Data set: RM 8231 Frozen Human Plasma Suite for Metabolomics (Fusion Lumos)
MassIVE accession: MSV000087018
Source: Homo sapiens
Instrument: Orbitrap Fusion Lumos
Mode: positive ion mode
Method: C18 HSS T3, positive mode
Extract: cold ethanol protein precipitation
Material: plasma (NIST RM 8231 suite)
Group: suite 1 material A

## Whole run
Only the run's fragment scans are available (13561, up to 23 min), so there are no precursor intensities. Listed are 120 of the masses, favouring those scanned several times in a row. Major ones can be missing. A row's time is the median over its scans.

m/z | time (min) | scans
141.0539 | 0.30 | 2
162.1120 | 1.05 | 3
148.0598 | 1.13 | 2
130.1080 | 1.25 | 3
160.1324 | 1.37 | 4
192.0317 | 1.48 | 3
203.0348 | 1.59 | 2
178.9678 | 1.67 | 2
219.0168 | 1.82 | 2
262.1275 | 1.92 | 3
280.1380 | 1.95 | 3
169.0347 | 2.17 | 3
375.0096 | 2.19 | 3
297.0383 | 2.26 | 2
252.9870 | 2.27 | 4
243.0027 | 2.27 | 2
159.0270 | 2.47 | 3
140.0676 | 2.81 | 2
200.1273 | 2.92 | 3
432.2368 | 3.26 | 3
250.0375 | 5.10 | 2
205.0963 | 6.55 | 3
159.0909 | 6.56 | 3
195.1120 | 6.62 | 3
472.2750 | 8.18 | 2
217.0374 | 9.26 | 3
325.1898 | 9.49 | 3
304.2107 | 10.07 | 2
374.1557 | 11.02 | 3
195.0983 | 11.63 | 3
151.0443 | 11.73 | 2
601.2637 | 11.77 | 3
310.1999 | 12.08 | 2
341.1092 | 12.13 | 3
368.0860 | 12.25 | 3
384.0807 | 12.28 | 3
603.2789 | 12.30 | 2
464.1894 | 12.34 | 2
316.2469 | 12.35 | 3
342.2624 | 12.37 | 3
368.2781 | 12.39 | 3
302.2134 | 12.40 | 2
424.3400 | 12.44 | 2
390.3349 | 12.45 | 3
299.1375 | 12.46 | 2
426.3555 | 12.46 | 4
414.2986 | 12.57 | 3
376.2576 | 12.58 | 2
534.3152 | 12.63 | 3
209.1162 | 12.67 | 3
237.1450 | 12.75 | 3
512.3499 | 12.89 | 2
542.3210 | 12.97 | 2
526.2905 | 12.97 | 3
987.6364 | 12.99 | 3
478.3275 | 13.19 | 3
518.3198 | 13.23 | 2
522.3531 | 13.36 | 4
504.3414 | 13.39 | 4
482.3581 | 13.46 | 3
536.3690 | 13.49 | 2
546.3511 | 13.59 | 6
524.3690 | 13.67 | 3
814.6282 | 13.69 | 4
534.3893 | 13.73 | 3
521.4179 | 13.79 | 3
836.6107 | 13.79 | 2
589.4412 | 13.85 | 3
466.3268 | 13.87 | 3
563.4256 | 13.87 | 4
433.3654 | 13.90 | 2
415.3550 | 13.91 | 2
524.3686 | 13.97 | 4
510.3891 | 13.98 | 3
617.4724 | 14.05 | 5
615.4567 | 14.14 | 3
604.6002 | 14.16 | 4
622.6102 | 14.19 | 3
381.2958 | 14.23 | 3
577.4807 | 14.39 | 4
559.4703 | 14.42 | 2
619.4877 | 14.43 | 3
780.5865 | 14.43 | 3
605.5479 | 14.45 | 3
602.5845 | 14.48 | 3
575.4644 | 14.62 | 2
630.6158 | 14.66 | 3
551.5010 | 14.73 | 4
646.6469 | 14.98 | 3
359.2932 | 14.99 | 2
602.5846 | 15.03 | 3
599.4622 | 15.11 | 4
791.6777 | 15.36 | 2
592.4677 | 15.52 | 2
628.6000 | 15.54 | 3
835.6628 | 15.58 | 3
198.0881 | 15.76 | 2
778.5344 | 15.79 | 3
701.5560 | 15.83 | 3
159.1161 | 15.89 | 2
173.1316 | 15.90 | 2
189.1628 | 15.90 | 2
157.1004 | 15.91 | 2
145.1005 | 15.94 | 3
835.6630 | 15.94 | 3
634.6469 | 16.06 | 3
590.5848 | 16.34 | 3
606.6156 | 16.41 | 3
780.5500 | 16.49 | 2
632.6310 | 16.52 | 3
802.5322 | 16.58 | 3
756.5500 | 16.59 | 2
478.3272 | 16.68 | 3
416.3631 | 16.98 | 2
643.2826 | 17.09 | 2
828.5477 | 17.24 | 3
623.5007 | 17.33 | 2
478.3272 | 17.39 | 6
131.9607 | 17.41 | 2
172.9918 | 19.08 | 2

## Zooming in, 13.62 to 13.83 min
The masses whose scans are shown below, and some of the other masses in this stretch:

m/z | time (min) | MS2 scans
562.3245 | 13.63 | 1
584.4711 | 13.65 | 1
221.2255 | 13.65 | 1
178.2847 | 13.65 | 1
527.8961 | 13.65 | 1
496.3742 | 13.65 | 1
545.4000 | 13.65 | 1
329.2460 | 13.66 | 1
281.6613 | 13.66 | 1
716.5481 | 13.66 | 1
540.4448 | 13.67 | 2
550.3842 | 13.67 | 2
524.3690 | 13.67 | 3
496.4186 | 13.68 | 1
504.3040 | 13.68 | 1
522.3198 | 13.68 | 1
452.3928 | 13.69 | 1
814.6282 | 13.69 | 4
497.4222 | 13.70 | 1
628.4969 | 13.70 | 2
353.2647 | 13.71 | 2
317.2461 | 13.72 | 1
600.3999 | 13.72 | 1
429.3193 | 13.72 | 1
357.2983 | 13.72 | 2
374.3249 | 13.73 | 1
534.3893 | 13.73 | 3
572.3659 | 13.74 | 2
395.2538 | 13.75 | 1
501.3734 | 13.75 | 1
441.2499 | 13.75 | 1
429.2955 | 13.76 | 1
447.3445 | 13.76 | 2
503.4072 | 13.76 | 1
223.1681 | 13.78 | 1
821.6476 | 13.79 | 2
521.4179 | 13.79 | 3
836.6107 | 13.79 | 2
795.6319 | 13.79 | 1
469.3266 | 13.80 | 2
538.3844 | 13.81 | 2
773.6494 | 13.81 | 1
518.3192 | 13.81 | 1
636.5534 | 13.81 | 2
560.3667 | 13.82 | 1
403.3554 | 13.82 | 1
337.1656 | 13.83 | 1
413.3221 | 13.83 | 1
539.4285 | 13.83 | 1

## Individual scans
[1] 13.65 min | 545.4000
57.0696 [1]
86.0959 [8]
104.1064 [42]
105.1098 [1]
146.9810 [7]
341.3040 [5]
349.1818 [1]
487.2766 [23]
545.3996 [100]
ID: Small ions: 104.1064 C5H14NO+, 86.0959 C5H12N+. Commonly read as 104.1064 (choline), though other structures fit.

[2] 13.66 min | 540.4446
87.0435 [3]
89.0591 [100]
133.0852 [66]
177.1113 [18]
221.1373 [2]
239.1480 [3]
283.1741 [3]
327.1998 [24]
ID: Tentatively CCCCCCCCCCCCCCOCCOCCOCCOCCOCCOCCOCCO or a related isomer (C28H58O8, [M+NH4]+). Estimated probability 0.61. Class: Organooxygen compounds.
Peaks:
- m/z 327.1998 C14H31O8+

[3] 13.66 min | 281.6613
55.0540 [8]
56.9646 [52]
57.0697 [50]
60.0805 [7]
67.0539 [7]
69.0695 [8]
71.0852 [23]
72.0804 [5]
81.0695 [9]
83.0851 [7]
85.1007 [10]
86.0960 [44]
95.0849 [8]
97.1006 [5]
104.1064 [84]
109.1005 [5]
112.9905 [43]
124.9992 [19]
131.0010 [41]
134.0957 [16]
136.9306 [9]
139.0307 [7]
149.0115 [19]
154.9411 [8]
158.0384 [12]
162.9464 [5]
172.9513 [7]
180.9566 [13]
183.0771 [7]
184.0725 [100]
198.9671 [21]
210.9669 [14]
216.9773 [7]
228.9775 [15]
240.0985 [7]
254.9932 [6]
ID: Small ions: 81.0695 C6H9+, 71.0852 C5H11+, 69.0695 C5H9+, 67.0539 C5H7+, 60.0805 C3H10N+, 57.0697 C4H9+, 55.0540 C4H7+.

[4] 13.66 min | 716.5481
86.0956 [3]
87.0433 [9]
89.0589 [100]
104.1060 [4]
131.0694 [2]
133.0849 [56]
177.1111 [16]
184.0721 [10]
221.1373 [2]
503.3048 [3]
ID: Likely formula C36H74O12 ([M+NH4]+, ion C36H78NO12+). Estimated probability 0.76.
Possible structures for C36H74O12 [M+NH4]+ (probability):
- CCCCCCCCCCCCCCOCCOCCOCCOCCOCCOCCOCCOCCOCCOCCOCCO, p=0.46
- other, p=0.54
Peaks:
- m/z 177.1111 C8H17O4+
- m/z 133.0849 C6H13O3+
- m/z 89.0589 C4H9O2+
- m/z 87.0433 C4H7O2+

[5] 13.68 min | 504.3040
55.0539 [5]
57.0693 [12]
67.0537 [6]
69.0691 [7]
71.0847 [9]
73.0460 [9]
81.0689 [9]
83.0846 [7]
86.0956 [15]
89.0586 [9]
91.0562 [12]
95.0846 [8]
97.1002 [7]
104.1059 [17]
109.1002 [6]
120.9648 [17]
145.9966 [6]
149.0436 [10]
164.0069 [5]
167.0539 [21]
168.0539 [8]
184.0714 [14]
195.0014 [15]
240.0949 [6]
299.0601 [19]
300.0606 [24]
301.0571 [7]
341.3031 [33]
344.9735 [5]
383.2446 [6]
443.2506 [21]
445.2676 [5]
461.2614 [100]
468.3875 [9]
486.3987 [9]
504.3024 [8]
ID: Likely the lipid LPE 18:0 (C23H48NO7P, [M+Na]+). Estimated probability 0.74.
Peaks:
- m/z 504.3024 C23H48NNaO7P+ (precursor)
- m/z 461.2614 C21H43NaO7P+ (loss of C2H5N)
- m/z 445.2676 C23H42O6P+
- m/z 443.2506 C21H41NaO6P+ (loss of C2H7NO)
- m/z 341.3031 C21H41O3+ (loss of C2H7NNaO4P)
- m/z 195.0014 C3H9NaO6P+
- m/z 164.0069 C2H8NNaO4P+
- m/z 145.9966 C2H6NNaO3P+
- m/z 109.1002 C8H13+
- m/z 104.1059 C5H14NO+
- m/z 97.1002 C7H13+
- m/z 95.0846 C7H11+
- m/z 89.0586 C4H9O2+
- m/z 86.0956 C5H12N+
- m/z 83.0846 C6H11+
- m/z 81.0689 C6H9+
- m/z 71.0847 C5H11+
- m/z 69.0691 C5H9+
- m/z 67.0537 C5H7+
- m/z 57.0693 C4H9+
- m/z 55.0539 C4H7+

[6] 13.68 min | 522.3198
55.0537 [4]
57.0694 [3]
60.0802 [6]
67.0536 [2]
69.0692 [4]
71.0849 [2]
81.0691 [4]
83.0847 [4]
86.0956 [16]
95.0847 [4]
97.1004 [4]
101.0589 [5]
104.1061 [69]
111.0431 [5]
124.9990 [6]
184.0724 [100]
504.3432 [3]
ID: Small ions: 104.1061 C5H14NO+, 86.0956 C5H12N+, 60.0802 C3H10N+. Commonly read as 104.1061 (choline), though other structures fit.

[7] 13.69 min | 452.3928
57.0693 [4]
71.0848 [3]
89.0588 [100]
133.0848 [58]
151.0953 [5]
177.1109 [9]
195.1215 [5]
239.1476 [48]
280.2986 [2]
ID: Likely CCCCCCCCCCCCCCOCCOCCOCCOCCOCCO or a close isomer (C24H50O6, [M+NH4]+). Estimated probability 0.75. Class: Organooxygen compounds.
Peaks:
- m/z 239.1476 C10H23O6+
- m/z 195.1215 C8H19O5+
- m/z 151.0953 C6H15O4+

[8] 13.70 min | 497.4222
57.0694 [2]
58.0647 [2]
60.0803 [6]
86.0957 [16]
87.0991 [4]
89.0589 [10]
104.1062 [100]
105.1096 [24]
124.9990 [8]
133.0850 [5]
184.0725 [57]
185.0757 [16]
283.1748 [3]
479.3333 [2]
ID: Small ions: 133.0850 C6H13O3+, 104.1062 C5H14NO+, 89.0589 C4H9O2+, 86.0957 C5H12N+, 60.0803 C3H10N+. Commonly read as 104.1062 (choline), though other structures fit.

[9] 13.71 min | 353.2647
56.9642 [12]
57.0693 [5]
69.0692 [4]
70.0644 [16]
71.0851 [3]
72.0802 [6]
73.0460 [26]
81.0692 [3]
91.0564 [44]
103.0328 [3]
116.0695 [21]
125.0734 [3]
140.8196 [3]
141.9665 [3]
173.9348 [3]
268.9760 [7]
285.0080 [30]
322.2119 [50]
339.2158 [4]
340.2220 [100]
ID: Likely siloxane background ion. This scan alone may not settle the call. Estimated probability 0.93.

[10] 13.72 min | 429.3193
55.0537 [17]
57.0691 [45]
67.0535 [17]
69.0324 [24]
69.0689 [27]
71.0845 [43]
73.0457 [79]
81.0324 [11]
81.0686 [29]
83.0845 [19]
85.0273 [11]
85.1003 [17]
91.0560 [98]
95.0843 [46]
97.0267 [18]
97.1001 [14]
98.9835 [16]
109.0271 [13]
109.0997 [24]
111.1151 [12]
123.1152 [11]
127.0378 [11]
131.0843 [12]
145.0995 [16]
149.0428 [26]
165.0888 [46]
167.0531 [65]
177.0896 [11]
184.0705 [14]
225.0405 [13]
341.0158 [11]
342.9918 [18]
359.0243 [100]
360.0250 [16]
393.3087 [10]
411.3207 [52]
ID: Tentative composition C24H45O6+. This scan alone may not settle the call. Estimated probability 0.74.
Possible structures for C24H44O6 [M+H]+ (probability):
- Stearolac, CCCCCCCCCCCCCCCCCC(=O)OC(C)C(=O)OC(C)C(=O)O, p=0.30
- other, p=0.70
Peaks:
- m/z 177.0896 C11H13O2+
- m/z 167.0531 C5H11O6+
- m/z 165.0888 C10H13O2+
- m/z 149.0428 C5H9O5+
- m/z 145.0995 C11H13+
- m/z 131.0843 C10H11+
- m/z 127.0378 C6H7O3+
- m/z 123.1152 C9H15+
- m/z 111.1151 C8H15+
- m/z 109.0997 C8H13+
- m/z 109.0271 C6H5O2+
- m/z 97.1001 C7H13+
- m/z 97.0267 C5H5O2+
- m/z 95.0843 C7H11+
- m/z 85.1003 C6H13+
- m/z 85.0273 C4H5O2+
- m/z 83.0845 C6H11+
- m/z 81.0686 C6H9+
- m/z 81.0324 C5H5O+
- m/z 71.0845 C5H11+
- m/z 69.0689 C5H9+
- m/z 69.0324 C4H5O+
- m/z 67.0535 C5H7+
- m/z 57.0691 C4H9+
- m/z 55.0537 C4H7+

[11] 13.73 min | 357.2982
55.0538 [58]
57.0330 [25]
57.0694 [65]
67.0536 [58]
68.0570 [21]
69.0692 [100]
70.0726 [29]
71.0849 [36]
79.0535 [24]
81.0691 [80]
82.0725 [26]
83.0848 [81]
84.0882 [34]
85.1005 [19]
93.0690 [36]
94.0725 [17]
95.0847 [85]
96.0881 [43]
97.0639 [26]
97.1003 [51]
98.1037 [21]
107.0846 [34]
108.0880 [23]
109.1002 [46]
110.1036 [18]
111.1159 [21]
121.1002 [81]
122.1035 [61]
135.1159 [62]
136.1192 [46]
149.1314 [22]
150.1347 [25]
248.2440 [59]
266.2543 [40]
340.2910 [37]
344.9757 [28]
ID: Tentative: MG 18:1 (C21H40O4, [M+H]+).
Peaks:
- m/z 149.1314 C11H17+
- m/z 135.1159 C10H15+
- m/z 121.1002 C9H13+
- m/z 111.1159 C8H15+
- m/z 109.1002 C8H13+
- m/z 107.0846 C8H11+
- m/z 97.1003 C7H13+
- m/z 97.0639 C6H9O+
- m/z 95.0847 C7H11+
- m/z 93.0690 C7H9+
- m/z 85.1005 C6H13+
- m/z 83.0848 C6H11+
- m/z 81.0691 C6H9+
- m/z 79.0535 C6H7+
- m/z 71.0849 C5H11+
- m/z 69.0692 C5H9+
- m/z 67.0536 C5H7+
- m/z 57.0694 C4H9+
- m/z 57.0330 C3H5O+
- m/z 55.0538 C4H7+

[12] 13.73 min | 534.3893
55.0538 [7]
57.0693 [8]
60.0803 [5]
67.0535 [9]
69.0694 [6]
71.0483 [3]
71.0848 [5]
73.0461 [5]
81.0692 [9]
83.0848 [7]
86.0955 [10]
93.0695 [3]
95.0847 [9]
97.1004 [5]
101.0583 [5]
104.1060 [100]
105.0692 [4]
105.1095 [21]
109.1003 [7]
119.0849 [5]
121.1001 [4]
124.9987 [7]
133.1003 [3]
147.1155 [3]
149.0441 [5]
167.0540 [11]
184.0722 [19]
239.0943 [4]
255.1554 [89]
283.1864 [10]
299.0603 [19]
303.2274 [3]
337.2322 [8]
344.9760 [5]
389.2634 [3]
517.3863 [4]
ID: Composition C28H57NO6P+; not identified further.

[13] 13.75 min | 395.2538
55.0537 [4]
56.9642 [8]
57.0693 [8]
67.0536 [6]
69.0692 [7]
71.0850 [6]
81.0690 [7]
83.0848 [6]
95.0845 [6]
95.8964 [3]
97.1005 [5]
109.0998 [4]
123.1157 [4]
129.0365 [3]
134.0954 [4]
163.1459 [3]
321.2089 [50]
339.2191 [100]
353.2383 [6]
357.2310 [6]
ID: Comes out with scan 11, and the two masses fit one molecule, C21H40O4, as [M+H]+ there and [M+K]+ here. Going by this scan only: Tentative composition C24H36NaO3+. This ion alone may not settle the call. Much of the strong signal is not assigned to this ion.

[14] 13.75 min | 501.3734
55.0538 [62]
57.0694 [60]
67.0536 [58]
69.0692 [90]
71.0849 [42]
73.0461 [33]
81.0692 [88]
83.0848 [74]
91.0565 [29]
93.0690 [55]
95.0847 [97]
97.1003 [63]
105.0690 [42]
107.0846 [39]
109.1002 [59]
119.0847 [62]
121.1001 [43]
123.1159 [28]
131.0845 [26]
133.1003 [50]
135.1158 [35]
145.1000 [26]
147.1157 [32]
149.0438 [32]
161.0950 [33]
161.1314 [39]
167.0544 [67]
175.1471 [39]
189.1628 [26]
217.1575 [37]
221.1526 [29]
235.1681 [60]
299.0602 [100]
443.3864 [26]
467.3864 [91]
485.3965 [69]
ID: Likely siloxane background ion. This scan alone may not settle the call. Estimated probability 0.93.

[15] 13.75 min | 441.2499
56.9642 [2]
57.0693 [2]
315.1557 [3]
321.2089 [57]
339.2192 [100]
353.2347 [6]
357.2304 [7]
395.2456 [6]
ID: Ranked ion formulas (unconfirmed): C20H43O6P2+, score 0.11; C21H37N4O4S+, score 0.11.

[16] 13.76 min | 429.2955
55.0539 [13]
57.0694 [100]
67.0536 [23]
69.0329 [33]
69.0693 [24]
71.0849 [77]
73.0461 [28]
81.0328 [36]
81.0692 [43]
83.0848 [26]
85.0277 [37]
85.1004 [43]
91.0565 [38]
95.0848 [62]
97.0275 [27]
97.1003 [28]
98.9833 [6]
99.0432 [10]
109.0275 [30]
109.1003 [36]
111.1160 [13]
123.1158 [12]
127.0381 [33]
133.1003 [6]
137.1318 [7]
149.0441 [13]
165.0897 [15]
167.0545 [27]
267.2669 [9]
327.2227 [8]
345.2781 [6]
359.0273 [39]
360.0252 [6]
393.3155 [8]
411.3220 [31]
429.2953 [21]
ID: Ranked ion formulas (unconfirmed): C25H42NaO4+, score 0.33. Small ions: 137.1318 C10H17+, 133.1003 C10H13+, 127.0381 C6H7O3+, 123.1158 C9H15+, 111.1160 C8H15+, 109.1003 C8H13+, 109.0275 C6H5O2+, 99.0432 C5H7O2+, 97.1003 C7H13+, 97.0275 C5H5O2+, 95.0848 C7H11+, 85.1004 C6H13+, 85.0277 C4H5O2+, 83.0848 C6H11+, 81.0692 C6H9+, 81.0328 C5H5O+, 71.0849 C5H11+, 69.0693 C5H9+, 69.0329 C4H5O+, 67.0536 C5H7+, 57.0694 C4H9+, 55.0539 C4H7+.

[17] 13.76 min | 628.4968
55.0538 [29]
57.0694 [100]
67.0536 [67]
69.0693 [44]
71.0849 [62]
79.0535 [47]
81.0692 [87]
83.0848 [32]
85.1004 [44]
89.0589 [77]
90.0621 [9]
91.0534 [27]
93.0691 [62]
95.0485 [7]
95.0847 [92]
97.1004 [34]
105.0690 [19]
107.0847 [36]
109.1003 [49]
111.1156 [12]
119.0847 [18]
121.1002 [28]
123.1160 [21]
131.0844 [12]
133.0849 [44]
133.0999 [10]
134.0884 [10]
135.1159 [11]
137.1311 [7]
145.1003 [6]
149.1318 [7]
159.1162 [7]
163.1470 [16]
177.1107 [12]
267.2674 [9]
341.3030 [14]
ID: Likely formula C32H66O10 ([M+NH4]+, ion C32H70NO10+). This scan alone may not settle the call. Estimated probability 0.90.
Possible structures for C32H66O10 [M+NH4]+ (probability):
- CCCCCCCCCCCCCCOCCOCCOCCOCCOCCOCCOCCOCCOCCO, p=0.40
- other, p=0.60
Peaks:
- m/z 341.3030 C21H41O3+
- m/z 177.1107 C8H17O4+
- m/z 163.1470 C12H19+
- m/z 159.1162 C12H15+
- m/z 149.1318 C11H17+
- m/z 145.1003 C11H13+
- m/z 137.1311 C10H17+
- m/z 135.1159 C10H15+
- m/z 133.0999 C10H13+
- m/z 133.0849 C6H13O3+
- m/z 131.0844 C10H11+
- m/z 123.1160 C9H15+
- m/z 121.1002 C9H13+
- m/z 119.0847 C9H11+
- m/z 111.1156 C8H15+
- m/z 109.1003 C8H13+
- m/z 107.0847 C8H11+
- m/z 105.0690 C8H9+
- m/z 97.1004 C7H13+
- m/z 95.0847 C7H11+
- m/z 95.0485 C6H7O+
- m/z 93.0691 C7H9+
- m/z 91.0534 C7H7+
- m/z 89.0589 C4H9O2+
- m/z 85.1004 C6H13+
- m/z 83.0848 C6H11+
- m/z 81.0692 C6H9+
- m/z 79.0535 C6H7+
- m/z 71.0849 C5H11+
- m/z 69.0693 C5H9+
- m/z 67.0536 C5H7+
- m/z 57.0694 C4H9+
- m/z 55.0538 C4H7+

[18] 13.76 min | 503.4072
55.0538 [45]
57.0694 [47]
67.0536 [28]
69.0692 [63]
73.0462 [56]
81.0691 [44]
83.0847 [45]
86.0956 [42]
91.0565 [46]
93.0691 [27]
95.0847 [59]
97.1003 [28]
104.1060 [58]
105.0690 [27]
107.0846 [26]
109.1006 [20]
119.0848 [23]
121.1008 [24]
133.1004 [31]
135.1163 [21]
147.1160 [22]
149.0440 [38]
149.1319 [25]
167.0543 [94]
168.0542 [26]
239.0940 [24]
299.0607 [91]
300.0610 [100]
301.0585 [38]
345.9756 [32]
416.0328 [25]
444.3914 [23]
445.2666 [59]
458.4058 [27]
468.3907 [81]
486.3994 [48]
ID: Likely siloxane background ion. Estimated probability 0.95.

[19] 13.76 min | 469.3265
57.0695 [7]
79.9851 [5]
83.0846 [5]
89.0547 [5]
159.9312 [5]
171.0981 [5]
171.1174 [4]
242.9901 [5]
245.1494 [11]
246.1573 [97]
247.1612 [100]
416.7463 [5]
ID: Composition C28H46NaO4+; not identified further. This ion alone may not settle the call. Estimated probability 0.95.
Peaks:
- m/z 245.1494 C14H22NaO2+
- m/z 171.0981 C7H16NaO3+
- m/z 83.0846 C6H11+
- m/z 57.0695 C4H9+

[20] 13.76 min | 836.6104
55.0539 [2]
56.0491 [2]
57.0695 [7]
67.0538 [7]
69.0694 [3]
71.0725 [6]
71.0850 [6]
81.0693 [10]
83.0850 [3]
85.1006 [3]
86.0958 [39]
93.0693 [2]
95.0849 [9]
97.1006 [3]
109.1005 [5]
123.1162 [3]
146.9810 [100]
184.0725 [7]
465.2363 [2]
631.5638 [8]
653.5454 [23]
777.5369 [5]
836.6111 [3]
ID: Likely formula C46H88NO8P ([M+Na]+, ion C46H88NNaO8P+). Estimated probability 0.86. Class: Glycerophospholipids.
Peaks:
- m/z 836.6111 C46H88NNaO8P+ (precursor)
- m/z 777.5369 C43H79NaO8P+ (loss of C3H9N)
- m/z 146.9810 C2H5NaO4P+
- m/z 109.1005 C8H13+
- m/z 95.0849 C7H11+
- m/z 86.0958 C5H12N+
- m/z 81.0693 C6H9+
- m/z 71.0850 C5H11+
- m/z 67.0538 C5H7+
- m/z 57.0695 C4H9+

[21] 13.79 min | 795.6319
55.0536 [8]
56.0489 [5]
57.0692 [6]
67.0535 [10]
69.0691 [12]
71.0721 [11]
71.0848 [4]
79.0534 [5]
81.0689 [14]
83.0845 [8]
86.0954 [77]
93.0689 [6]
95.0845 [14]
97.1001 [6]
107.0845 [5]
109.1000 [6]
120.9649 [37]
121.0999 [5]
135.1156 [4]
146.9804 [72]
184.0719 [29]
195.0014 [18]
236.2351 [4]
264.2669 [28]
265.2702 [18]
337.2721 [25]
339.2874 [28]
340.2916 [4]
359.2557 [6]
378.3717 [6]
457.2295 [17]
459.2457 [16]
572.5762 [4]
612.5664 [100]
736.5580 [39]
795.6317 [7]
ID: Likely formula C44H89N2O6P ([M+Na]+, ion C44H89N2NaO6P+). Estimated probability 0.86.
Peaks:
- m/z 795.6317 C44H89N2NaO6P+ (precursor)
- m/z 736.5580 C41H80NNaO6P+ (loss of C3H9N)
- m/z 264.2669 C18H34N+
- m/z 236.2351 C16H30N+
- m/z 146.9804 C2H5NaO4P+
- m/z 121.0999 C9H13+
- m/z 109.1000 C8H13+
- m/z 107.0845 C8H11+
- m/z 97.1001 C7H13+
- m/z 95.0845 C7H11+
- m/z 93.0689 C7H9+
- m/z 86.0954 C5H12N+
- m/z 83.0845 C6H11+
- m/z 81.0689 C6H9+
- m/z 79.0534 C6H7+
- m/z 69.0691 C5H9+
- m/z 67.0535 C5H7+
- m/z 57.0692 C4H9+
- m/z 56.0489 C3H6N+
- m/z 55.0536 C4H7+

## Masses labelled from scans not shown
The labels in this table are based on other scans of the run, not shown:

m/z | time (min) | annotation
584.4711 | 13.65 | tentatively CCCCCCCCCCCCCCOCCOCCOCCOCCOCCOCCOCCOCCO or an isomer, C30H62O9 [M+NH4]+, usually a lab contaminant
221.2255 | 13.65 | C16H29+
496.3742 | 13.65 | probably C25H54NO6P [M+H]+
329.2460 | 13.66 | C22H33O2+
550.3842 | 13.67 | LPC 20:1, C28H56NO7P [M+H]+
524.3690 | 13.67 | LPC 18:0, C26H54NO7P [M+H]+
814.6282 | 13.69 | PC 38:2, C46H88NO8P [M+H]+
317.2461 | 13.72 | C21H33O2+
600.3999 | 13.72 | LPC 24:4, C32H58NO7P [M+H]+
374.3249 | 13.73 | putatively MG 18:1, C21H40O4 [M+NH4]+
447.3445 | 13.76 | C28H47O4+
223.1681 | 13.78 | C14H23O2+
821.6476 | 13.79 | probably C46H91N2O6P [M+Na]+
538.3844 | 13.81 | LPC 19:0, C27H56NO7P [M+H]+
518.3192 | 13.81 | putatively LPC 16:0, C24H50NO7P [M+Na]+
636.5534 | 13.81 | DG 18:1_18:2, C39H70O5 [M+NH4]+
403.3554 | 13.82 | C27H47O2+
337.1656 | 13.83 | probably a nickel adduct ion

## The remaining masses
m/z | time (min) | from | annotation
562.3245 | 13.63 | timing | probably [M+K]+ of the molecule that gives 524.3690 (LPC 18:0)
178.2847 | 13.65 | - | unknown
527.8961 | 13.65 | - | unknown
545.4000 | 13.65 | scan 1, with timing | probably [M+Na]+ of the molecule that gives 540.4448 (tentatively CCCCCCCCCCCCCCOCCOCCOCCOCCOCCOCCOCCO or an isomer), usually a lab contaminant
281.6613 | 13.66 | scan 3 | unknown
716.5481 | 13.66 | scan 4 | probably C36H74O12 [M+NH4]+
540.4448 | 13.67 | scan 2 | tentatively CCCCCCCCCCCCCCOCCOCCOCCOCCOCCOCCOCCO or an isomer, C28H58O8 [M+NH4]+, usually a lab contaminant
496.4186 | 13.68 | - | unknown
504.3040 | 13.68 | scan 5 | likely LPE 18:0, C23H48NO7P [M+Na]+
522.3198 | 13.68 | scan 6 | unknown
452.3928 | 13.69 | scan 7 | likely CCCCCCCCCCCCCCOCCOCCOCCOCCOCCO or an isomer, C24H50O6 [M+NH4]+, usually a lab contaminant
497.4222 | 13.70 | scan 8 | unknown
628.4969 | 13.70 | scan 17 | probably C32H66O10 [M+NH4]+
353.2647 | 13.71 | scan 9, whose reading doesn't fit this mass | unknown
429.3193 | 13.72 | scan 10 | tentatively C24H45O6+
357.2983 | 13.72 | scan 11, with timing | probably [M+H]+ of the molecule that gives 374.3249 (putatively MG 18:1)
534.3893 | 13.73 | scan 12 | probably C28H57NO6P+
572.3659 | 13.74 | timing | probably [M+Na]+ of the molecule that gives 550.3842 (LPC 20:1)
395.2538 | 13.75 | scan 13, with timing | tentatively C24H36NaO3+ (the spectrum may be mixed), though it may just be [M+K]+ of the molecule that gives 374.3249 (putatively MG 18:1)
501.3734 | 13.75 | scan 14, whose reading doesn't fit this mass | unknown
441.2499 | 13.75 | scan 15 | unknown
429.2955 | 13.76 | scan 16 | unknown
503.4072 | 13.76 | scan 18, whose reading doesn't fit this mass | unknown
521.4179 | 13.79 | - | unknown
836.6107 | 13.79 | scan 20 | probably C46H88NO8P [M+Na]+
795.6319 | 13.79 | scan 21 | probably C44H89N2O6P [M+Na]+
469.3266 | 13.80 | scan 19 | probably C28H46NaO4+
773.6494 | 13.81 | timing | probably [M+H]+ of the molecule that gives 795.6319 (C44H89N2O6P)
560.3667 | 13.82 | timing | probably [M+Na]+ of the molecule that gives 538.3844 (LPC 19:0)
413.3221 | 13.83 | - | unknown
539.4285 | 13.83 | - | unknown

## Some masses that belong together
- At 13.67 min, 2 masses probably come from one molecule, tentatively CCCCCCCCCCCCCCOCCOCCOCCOCCOCCOCCOCCO or an isomer (C28H58O8), usually a lab contaminant: 540.4448 [M+NH4]+ and 545.4000 [M+Na]+.
- At 13.67 min, 2 masses probably come from one molecule, LPC 20:1 (C28H56NO7P): 550.3842 [M+H]+ and 572.3659 [M+Na]+.
- At 13.67 min, 2 masses probably come from one molecule, LPC 18:0 (C26H54NO7P): 524.3690 [M+H]+ and 562.3245 [M+K]+.
- At 13.73 min, 2 masses probably come from one molecule, putatively MG 18:1 (C21H40O4): 374.3249 [M+NH4]+ and 357.2983 [M+H]+.
- At 13.79 min, 2 masses probably come from one molecule, C44H89N2O6P: 795.6319 [M+Na]+ and 773.6494 [M+H]+.
- At 13.81 min, 2 masses probably come from one molecule, LPC 19:0 (C27H56NO7P): 538.3844 [M+H]+ and 560.3667 [M+Na]+.